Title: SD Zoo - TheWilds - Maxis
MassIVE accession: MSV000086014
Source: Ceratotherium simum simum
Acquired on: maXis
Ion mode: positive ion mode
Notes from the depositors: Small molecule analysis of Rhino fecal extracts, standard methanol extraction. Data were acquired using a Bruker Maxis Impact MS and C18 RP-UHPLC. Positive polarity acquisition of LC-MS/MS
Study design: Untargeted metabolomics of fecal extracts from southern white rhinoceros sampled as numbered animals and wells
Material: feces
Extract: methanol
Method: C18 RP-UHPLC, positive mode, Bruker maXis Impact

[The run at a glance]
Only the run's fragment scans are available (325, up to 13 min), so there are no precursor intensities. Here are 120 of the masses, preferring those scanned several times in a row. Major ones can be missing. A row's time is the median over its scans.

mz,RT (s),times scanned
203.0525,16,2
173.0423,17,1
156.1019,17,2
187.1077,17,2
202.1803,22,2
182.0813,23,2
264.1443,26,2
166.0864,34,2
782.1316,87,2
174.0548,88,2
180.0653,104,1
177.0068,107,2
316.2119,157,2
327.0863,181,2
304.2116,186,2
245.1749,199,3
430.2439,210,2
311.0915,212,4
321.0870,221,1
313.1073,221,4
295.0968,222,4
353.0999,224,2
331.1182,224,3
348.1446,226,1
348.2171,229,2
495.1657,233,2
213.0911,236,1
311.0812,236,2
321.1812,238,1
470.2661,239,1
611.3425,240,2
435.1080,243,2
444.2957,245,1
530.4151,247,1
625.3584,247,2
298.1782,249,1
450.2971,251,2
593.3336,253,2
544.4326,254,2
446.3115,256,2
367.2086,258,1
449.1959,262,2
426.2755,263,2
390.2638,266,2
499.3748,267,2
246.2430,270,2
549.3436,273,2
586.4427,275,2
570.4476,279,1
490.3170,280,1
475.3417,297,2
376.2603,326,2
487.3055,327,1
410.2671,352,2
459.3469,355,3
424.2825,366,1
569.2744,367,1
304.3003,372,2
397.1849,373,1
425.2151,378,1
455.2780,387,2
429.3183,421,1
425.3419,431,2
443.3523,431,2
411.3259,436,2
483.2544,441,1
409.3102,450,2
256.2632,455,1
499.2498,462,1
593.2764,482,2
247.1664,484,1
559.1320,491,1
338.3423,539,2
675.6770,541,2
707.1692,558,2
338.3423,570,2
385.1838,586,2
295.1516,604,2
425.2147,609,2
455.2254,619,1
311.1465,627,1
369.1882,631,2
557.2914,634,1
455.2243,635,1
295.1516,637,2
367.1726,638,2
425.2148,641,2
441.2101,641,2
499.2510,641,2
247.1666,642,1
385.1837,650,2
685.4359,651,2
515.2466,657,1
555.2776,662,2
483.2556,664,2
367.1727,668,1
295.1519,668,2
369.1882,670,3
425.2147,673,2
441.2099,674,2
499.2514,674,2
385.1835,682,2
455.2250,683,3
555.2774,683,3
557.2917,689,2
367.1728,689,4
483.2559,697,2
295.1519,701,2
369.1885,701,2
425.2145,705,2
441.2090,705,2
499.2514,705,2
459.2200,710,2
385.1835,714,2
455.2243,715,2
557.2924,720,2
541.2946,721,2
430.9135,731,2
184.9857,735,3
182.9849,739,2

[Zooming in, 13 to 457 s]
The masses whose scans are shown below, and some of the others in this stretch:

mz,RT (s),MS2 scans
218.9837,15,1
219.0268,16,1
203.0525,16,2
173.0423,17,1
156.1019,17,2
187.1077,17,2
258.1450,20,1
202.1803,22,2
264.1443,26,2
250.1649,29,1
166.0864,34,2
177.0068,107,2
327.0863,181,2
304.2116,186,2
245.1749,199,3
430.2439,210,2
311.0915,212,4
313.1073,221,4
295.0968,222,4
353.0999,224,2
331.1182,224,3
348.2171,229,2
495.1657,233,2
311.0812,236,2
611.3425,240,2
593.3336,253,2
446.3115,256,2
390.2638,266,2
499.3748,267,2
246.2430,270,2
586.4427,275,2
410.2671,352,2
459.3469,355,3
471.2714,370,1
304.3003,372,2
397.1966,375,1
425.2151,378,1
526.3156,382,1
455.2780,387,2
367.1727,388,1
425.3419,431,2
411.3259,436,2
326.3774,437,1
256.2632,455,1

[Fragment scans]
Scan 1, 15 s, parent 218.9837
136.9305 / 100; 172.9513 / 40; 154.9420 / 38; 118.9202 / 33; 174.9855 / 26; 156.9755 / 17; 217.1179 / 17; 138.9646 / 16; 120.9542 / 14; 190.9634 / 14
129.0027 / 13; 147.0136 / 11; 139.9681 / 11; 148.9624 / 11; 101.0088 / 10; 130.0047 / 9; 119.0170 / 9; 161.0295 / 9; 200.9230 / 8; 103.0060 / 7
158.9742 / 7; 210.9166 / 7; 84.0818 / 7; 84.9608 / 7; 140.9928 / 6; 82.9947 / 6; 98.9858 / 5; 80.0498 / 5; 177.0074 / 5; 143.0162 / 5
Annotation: Likely inorganic or metal-containing ion.

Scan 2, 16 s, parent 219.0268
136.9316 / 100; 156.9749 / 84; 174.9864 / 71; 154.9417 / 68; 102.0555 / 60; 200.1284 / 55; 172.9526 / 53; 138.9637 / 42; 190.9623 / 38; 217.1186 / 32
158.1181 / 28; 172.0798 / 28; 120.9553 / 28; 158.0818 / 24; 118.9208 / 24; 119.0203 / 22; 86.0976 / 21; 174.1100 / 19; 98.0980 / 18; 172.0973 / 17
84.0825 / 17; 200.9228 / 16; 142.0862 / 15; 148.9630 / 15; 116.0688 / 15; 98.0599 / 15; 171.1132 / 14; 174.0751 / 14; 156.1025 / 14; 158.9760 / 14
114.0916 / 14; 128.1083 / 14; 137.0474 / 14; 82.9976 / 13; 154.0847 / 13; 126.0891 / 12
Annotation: Likely inorganic or metal-containing ion. A better scan would help confirm this.

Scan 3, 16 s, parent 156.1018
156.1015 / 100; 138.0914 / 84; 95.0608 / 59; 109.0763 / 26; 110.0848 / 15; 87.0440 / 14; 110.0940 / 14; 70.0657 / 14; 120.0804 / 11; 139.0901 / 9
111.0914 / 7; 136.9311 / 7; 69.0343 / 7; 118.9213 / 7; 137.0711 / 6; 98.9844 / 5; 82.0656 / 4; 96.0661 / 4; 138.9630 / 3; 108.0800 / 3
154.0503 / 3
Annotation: Ion formula C8H14NO2+; adduct and structure open. A better scan would help confirm this.

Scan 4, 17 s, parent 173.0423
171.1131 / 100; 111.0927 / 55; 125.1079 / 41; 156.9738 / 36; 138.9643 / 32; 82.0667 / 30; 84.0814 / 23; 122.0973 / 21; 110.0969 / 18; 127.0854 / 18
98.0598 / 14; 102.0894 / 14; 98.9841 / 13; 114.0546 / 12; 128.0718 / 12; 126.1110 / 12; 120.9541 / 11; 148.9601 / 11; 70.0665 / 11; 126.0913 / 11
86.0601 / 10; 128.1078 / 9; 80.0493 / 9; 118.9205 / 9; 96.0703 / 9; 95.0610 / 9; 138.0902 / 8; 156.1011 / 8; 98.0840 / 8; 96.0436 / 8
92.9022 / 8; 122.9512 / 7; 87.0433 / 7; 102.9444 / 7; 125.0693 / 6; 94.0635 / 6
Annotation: Low-mass fragments fit 87.0433 C4H7O2+.

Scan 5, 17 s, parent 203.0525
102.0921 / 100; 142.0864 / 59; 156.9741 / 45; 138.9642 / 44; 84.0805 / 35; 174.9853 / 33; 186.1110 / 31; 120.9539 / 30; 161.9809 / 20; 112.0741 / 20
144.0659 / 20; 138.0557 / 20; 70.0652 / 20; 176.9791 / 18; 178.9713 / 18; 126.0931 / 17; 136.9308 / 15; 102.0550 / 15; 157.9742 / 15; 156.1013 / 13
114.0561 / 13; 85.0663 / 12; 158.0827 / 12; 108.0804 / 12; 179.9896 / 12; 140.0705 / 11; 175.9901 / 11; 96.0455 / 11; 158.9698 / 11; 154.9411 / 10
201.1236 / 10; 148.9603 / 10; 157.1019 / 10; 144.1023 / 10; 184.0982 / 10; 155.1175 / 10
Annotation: Likely inorganic or metal-containing ion. A better scan would help confirm this.

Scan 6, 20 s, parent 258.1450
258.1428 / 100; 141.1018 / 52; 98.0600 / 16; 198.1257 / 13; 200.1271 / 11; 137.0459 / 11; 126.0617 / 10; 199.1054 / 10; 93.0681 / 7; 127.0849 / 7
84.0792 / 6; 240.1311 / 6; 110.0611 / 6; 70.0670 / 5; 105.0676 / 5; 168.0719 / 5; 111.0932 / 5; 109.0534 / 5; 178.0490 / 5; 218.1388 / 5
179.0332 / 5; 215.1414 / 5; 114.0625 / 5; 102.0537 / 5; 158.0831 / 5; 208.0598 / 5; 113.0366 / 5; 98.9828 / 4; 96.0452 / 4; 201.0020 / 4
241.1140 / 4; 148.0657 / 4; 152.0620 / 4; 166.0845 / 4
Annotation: Ranked ion formulas (unconfirmed): C11H20N3O4+, score 0.65. If right, neutral C11H19N3O4, [M+H]+. Under C11H20N3O4+: peaks explained: 218.1388 C10H20NO4+, 215.1414 C10H19N2O3+, 200.1271 C10H18NO3+, 141.1018 C7H13N2O+, 111.0932 C6H11N2+, 110.0611 C6H8NO+, 98.0600 C5H8NO+, 96.0452 C5H6NO+. Precursor loses C2H4O2 to 198.1257.

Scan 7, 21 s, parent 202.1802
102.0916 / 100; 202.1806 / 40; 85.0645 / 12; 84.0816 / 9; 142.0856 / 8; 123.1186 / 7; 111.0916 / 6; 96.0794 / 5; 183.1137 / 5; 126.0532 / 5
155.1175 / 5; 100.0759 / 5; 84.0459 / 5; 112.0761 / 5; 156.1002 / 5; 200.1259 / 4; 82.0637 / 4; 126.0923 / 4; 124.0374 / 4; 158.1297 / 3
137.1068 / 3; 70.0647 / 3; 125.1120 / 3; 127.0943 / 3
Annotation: C11H24NO2+; most likely C11H23NO2 as [M+H]+. No structure assigned. A better scan would help confirm this.
Possible structures for C11H23NO2 [M+H]+ (probability):
- 4-Hydroxy-1-(2-hydroxyethyl)-2,2,6,6-tetramethylpiperidine, CC1(C)CC(O)CC(C)(C)N1CCO, p=23%
- not listed, p=77%
Assigned peaks:
- 202.1806 = C11H24NO2+ (precursor)
- 102.0916 = C5H12NO+
- 100.0759 = C5H10NO+
- 85.0645 = C5H9O+
- 84.0816 = C5H10N+
- 84.0459 = C4H6NO+

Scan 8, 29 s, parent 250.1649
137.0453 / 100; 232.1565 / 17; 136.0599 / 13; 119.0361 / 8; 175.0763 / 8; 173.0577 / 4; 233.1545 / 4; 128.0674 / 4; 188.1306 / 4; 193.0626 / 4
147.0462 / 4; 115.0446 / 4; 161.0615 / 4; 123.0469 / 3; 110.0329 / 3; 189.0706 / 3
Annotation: C11H24NO5+; most likely C11H23NO5 as [M+H]+. No structure assigned. Likely class: Organooxygen compounds. A better scan would help confirm this.
Assigned peaks:
- 232.1565 = C11H22NO4+ (loss of H2O)
- 137.0453 = C4H9O5+
- 136.0599 = C4H10NO4+

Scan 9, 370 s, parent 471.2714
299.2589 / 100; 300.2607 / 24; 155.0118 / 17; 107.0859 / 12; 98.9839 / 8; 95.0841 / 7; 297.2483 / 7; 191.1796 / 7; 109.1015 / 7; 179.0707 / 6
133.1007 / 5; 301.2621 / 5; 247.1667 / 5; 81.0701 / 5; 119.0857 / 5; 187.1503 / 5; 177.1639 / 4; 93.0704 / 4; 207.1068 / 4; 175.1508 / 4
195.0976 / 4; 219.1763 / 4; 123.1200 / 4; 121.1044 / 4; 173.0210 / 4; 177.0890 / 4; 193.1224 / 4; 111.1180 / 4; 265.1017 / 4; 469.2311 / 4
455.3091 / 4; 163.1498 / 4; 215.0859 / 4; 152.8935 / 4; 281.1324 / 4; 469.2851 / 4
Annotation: Probably LPG 15:0, C21H43O9P, as [M+H]+.
Assigned peaks:
- 299.2589 = C18H35O3+
- 219.1763 = C15H23O+
- 191.1796 = C14H23+
- 179.0707 = C10H11O3+
- 177.1639 = C13H21+
- 173.0210 = C3H10O6P+
- 155.0118 = C3H8O5P+
- 133.1007 = C10H13+
- 119.0857 = C9H11+
- 109.1015 = C8H13+
- 107.0859 = C8H11+
- 98.9839 = H4O4P+
- 93.0704 = C7H9+
- 81.0701 = C6H9+

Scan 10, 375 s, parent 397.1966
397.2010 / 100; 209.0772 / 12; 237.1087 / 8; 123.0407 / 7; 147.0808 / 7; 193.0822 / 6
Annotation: Ion formula probably C22H30NaO5+. A better scan would help confirm this.
Assigned peaks:
- 397.2010 = C22H30NaO5+ (precursor)
- 237.1087 = C11H18NaO4+
- 147.0808 = C10H11O+

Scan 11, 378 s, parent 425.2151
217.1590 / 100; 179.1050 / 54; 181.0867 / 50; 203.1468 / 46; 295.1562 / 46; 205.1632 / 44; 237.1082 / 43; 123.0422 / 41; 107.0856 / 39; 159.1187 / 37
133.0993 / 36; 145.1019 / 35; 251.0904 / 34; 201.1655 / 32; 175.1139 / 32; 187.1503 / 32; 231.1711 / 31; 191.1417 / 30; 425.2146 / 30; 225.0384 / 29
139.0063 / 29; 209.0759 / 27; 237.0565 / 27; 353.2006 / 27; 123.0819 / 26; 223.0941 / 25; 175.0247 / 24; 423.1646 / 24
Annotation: Ion formula probably C20H34NaO8+. This spectrum alone may not be enough to confirm it.
Assigned peaks:
- 425.2146 = C20H34NaO8+ (precursor)
- 295.1562 = C16H23O5+
- 251.0904 = C11H16NaO5+
- 231.1711 = C14H24NaO+
- 223.0941 = C10H16NaO4+
- 217.1590 = C15H21O+
- 201.1655 = C15H21+
- 191.1417 = C11H20NaO+
- 181.0867 = C10H13O3+
- 179.1050 = C9H16NaO2+
- 175.0247 = C6H7O6+
- 145.1019 = C11H13+
- 123.0819 = C8H11O+
- 107.0856 = C8H11+

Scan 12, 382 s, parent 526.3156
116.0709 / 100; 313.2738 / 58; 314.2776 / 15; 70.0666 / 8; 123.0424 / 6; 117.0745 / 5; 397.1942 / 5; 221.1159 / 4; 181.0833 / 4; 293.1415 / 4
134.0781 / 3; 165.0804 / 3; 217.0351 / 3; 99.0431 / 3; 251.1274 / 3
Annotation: Tentatively the lipid LPS 18:0 (C24H48NO9P, [M+H]+).
Assigned peaks:
- 313.2738 = C19H37O3+
- 116.0709 = C5H10NO2+
- 70.0666 = C4H8N+

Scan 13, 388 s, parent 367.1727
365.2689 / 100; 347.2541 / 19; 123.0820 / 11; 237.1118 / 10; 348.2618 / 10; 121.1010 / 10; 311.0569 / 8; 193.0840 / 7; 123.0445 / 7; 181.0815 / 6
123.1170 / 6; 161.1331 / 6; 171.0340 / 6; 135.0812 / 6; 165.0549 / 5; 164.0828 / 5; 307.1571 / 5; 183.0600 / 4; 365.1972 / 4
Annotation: Ion formula probably C17H28NaO7+. This spectrum alone may not be enough to confirm it. Much of the strong signal is not assigned to this ion.

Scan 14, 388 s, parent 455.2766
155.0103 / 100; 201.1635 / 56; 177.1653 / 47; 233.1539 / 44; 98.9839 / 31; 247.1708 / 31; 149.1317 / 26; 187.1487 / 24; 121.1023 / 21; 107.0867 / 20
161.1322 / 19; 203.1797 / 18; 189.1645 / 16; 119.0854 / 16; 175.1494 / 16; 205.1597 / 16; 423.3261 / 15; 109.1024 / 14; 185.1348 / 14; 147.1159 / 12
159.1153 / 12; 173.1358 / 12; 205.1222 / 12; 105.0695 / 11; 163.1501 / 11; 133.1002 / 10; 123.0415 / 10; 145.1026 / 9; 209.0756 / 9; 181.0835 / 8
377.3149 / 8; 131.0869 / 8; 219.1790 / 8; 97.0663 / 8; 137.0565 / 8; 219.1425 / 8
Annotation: Ion formula probably C26H40NaO5+. A better scan would help confirm this.
Assigned peaks:
- 247.1708 = C16H23O2+
- 233.1539 = C15H21O2+
- 205.1597 = C14H21O+
- 203.1797 = C15H23+
- 189.1645 = C14H21+
- 187.1487 = C14H19+
- 181.0835 = C8H14NaO3+
- 177.1653 = C13H21+
- 175.1494 = C13H19+
- 161.1322 = C12H17+
- 145.1026 = C11H13+
- 137.0565 = C6H10NaO2+
- 131.0869 = C10H11+
- 121.1023 = C9H13+
- 119.0854 = C9H11+
- 109.1024 = C8H13+
- 107.0867 = C8H11+
- 105.0695 = C8H9+
- 97.0663 = C6H9O+

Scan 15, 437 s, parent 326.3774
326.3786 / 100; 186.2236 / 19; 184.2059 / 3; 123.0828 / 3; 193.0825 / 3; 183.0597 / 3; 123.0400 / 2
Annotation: [M]+ of C22H48N; a weak lead is Didecyl-dimethylammonium, CCCCCCCCCC[N+](C)(C)CCCCCCCCCC or something close to it.
Assigned peaks:
- 326.3786 = C22H48N+ (precursor)
- 186.2236 = C12H28N+
- 184.2059 = C12H26N+

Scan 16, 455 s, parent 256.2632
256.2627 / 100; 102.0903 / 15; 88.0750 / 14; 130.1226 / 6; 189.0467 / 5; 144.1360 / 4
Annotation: C16H34NO+; most likely C16H33NO as [M+H]+. No structure assigned.
Possible structures for C16H33NO [M+H]+ (probability):
- N-octyloctanamide, CCCCCCCCNC(=O)CCCCCCC, p=35%
- Palmitamide, CCCCCCCCCCCCCCCC(N)=O, p=11%
- N-(6-methylheptyl)octanamide, CCCCCCCC(=O)NCCCCCC(C)C, p=4%
- N-dodecylbutanamide, CCCCCCCCCCCCNC(=O)CCC, p=3%
- not listed, p=47%
Assigned peaks:
- 256.2627 = C16H34NO+ (precursor)
- 130.1226 = C7H16NO+
- 102.0903 = C5H12NO+
- 88.0750 = C4H10NO+

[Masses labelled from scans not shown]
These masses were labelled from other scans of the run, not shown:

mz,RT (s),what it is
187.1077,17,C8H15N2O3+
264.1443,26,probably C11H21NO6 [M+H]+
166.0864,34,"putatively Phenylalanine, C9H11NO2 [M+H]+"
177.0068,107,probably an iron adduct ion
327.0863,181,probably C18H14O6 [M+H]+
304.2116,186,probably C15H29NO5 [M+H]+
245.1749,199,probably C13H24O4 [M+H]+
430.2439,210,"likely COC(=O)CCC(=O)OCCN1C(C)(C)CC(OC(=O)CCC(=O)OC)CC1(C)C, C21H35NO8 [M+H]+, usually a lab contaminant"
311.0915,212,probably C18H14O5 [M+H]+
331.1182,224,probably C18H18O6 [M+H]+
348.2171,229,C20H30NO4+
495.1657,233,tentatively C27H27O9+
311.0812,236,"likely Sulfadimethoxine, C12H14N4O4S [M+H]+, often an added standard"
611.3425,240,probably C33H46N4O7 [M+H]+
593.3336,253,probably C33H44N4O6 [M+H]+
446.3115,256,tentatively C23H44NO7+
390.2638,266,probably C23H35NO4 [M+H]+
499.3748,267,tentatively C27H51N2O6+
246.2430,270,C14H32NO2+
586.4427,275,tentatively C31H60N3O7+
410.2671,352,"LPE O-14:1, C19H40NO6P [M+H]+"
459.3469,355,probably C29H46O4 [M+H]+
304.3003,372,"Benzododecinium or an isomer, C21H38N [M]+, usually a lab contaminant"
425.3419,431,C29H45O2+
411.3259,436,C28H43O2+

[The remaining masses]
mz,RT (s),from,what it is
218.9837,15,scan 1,probably an inorganic or metal-containing ion
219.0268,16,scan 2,probably an inorganic or metal-containing ion
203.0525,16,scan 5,probably an inorganic or metal-containing ion
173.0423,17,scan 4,no label
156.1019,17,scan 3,probably C8H14NO2+
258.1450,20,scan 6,no label
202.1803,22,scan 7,probably C11H23NO2 [M+H]+
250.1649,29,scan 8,probably C11H23NO5 [M+H]+
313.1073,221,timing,probably [M+H-H2O]+ of the molecule that gives 331.1182 (C18H18O6)
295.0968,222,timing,probably [M+H-2H2O]+ of the molecule that gives 331.1182 (C18H18O6)
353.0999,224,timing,probably [M+Na]+ of the molecule that gives 331.1182 (C18H18O6)
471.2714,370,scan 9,"likely LPG 15:0, C21H43O9P [M+H]+"
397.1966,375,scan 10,tentatively C22H30NaO5+
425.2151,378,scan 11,tentatively C20H34NaO8+
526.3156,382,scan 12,"tentatively LPS 18:0, C24H48NO9P [M+H]+"
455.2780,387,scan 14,tentatively C26H40NaO5+
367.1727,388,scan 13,tentatively C17H28NaO7+ (the spectrum may be mixed)
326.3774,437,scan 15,"tentatively Didecyl-dimethylammonium or an isomer, C22H48N [M]+, usually a lab contaminant"
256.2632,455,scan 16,probably C16H33NO [M+H]+

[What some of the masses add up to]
- At 224 s, 4 masses probably come from one molecule, C18H18O6: 331.1182 [M+H]+, 353.0999 [M+Na]+, 313.1073 [M+H-H2O]+ and 295.0968 [M+H-2H2O]+.